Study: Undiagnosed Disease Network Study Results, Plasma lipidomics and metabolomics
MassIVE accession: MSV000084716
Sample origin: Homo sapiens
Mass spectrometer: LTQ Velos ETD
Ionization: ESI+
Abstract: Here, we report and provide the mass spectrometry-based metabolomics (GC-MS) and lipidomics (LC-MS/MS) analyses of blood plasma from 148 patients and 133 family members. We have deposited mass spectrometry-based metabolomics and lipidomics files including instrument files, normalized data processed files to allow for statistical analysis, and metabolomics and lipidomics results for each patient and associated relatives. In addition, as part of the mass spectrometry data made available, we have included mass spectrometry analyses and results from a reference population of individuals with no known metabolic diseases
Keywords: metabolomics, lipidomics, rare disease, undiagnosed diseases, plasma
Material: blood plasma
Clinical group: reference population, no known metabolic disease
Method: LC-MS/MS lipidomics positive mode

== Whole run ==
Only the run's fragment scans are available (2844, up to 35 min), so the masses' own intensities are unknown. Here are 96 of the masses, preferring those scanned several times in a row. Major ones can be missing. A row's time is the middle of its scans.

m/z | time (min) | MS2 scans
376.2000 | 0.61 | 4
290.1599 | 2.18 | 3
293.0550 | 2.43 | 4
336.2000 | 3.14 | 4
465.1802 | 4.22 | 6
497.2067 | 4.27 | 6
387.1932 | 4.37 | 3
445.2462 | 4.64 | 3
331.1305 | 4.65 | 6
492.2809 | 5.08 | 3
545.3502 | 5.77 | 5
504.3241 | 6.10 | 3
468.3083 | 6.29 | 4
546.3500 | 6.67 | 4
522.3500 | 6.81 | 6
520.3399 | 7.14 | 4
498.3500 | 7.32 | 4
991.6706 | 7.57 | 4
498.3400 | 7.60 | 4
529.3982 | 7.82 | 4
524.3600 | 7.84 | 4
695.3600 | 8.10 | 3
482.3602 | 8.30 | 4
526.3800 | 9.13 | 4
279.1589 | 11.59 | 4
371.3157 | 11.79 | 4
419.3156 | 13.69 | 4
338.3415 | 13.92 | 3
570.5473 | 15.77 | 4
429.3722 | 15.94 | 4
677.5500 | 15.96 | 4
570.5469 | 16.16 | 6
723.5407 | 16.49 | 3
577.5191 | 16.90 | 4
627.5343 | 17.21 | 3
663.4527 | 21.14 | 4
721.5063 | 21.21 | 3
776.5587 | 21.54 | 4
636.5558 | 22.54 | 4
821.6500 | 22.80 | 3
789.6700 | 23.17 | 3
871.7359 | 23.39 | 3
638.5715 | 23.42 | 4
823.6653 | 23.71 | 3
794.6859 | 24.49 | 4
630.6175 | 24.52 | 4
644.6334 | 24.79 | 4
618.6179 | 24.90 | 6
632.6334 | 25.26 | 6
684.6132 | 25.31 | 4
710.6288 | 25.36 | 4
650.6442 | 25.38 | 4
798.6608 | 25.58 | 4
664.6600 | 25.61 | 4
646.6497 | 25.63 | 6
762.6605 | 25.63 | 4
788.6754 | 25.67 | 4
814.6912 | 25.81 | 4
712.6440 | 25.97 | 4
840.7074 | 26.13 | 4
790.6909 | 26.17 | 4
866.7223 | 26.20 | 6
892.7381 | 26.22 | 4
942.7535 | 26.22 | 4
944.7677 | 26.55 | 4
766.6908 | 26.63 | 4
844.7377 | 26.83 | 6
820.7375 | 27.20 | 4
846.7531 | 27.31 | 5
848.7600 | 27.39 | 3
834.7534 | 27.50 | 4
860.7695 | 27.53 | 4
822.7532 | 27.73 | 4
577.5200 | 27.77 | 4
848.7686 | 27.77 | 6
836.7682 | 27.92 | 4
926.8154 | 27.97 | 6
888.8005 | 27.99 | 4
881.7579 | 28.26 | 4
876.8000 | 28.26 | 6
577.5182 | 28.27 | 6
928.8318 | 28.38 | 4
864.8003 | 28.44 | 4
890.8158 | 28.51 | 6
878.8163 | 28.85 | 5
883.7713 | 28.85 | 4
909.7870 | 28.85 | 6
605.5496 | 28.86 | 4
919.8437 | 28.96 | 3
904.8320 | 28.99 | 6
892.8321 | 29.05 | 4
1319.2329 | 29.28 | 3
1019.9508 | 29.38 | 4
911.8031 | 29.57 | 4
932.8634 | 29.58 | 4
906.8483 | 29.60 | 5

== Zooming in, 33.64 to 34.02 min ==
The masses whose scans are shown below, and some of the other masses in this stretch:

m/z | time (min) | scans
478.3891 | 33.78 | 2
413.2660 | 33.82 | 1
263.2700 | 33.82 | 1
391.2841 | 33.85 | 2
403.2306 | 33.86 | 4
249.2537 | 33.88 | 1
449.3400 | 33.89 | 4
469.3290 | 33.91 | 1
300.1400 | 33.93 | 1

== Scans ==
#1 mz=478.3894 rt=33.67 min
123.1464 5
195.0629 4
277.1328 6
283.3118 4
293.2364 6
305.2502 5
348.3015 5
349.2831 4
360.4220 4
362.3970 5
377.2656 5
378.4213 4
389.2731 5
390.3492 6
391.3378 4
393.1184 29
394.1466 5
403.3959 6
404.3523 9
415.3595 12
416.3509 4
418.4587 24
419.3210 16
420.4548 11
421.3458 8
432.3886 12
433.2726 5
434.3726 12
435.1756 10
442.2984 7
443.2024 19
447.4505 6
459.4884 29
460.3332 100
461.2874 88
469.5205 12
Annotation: Ion formula probably C29H52NO4+. This scan alone may not settle the call. Much of the strong signal is not assigned to this ion.

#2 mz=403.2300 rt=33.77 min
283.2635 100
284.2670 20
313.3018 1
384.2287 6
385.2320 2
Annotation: Tentative formulas, best first: C24H35O3S+ 0.38.

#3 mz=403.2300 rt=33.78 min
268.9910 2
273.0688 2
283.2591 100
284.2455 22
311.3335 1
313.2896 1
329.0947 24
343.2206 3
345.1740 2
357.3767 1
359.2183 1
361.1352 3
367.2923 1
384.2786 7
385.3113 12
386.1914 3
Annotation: Ion formula probably C20H35O8+. This scan alone may not settle the call. Much of the strong signal is not assigned to this ion.

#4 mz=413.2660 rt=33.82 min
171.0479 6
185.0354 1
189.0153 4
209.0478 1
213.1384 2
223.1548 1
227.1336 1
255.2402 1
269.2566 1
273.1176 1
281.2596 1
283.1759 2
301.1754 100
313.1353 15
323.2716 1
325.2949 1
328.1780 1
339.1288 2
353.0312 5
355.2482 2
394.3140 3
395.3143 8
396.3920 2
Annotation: Ion formula probably C24H38NaO4+. This scan alone may not settle the call.

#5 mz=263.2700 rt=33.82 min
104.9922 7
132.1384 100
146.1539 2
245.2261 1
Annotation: Ion formula probably C14H35N2O2+. Confidence 0.74.
Peak formulas, by exact mass:
  m/z 132.1384 C7H18NO+

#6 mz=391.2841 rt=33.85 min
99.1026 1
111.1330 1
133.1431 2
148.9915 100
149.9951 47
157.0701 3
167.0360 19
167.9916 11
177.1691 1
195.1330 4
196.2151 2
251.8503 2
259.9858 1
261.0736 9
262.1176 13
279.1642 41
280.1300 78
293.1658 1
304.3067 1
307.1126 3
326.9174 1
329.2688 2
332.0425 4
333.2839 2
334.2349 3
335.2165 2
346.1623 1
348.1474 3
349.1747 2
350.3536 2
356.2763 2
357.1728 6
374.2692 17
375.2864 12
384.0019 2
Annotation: Ion formula probably C24H39O4+. Much of the strong signal is not assigned to this ion.

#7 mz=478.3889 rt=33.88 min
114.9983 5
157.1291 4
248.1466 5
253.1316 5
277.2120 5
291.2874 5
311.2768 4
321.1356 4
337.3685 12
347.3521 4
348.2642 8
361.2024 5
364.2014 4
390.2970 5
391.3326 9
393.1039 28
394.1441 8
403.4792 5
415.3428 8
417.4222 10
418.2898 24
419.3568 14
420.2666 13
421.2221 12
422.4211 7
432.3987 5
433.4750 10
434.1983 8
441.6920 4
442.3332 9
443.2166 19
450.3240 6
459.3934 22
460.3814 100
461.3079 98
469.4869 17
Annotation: Ion formula probably C29H52NO4+. Much of the strong signal is not assigned to this ion.

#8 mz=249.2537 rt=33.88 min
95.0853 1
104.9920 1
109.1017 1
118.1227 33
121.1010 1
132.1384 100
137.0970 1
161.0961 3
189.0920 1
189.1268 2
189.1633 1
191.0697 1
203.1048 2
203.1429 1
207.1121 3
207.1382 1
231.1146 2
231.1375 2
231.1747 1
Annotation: Low-mass fragments fit 132.1384 C7H18NO+, 118.1227 C6H16NO+.

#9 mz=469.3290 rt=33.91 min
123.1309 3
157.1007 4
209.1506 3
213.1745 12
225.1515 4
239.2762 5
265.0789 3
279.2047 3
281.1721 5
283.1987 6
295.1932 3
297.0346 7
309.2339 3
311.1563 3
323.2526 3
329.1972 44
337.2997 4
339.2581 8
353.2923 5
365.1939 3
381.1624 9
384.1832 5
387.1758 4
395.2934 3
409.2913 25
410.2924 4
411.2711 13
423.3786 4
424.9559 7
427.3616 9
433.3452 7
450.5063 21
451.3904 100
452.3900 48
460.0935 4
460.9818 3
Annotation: Ion formula probably C28H46NaO4+. Another ion of the same compound would help confirm this.

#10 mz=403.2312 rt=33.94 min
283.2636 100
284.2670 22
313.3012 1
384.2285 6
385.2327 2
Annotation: Ion formula probably C20H35O8+. This scan alone may not settle the call. Confidence 0.64.

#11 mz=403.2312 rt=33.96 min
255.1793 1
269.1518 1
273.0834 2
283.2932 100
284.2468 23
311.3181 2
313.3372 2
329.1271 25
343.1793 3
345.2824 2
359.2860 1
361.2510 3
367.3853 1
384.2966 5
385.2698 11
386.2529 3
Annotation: Ion formula probably C20H35O8+. This scan alone may not settle the call. Much of the strong signal is not assigned to this ion.

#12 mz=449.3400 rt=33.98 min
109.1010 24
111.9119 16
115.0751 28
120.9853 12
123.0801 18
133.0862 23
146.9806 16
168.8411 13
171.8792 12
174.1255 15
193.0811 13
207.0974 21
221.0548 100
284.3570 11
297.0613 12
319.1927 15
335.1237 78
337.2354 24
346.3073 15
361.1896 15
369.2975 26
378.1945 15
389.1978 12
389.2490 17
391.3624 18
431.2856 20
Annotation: Low-mass fragments fit 133.0862 C6H13O3+, 109.1010 C8H13+.

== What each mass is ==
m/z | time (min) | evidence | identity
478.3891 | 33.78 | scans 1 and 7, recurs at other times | tentatively C29H52NO4+ (the spectrum may be mixed) (perhaps background, or a peak's tail)
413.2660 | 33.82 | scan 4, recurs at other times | tentatively C24H38NaO4+ (perhaps background, or a peak's tail)
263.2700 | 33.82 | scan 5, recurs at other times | tentatively C14H35N2O2+ (perhaps background, or a peak's tail)
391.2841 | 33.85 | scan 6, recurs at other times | tentatively C24H39O4+ (the spectrum may be mixed) (perhaps background, or a peak's tail)
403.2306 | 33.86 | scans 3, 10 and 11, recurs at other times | tentatively C20H35O8+ (the spectrum may be mixed) (perhaps background, or a peak's tail)
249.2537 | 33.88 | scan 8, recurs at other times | unknown (perhaps background, or a peak's tail)
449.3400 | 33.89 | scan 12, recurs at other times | unknown (perhaps background, or a peak's tail)
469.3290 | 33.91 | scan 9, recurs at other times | tentatively C28H46NaO4+ (perhaps background, or a peak's tail)
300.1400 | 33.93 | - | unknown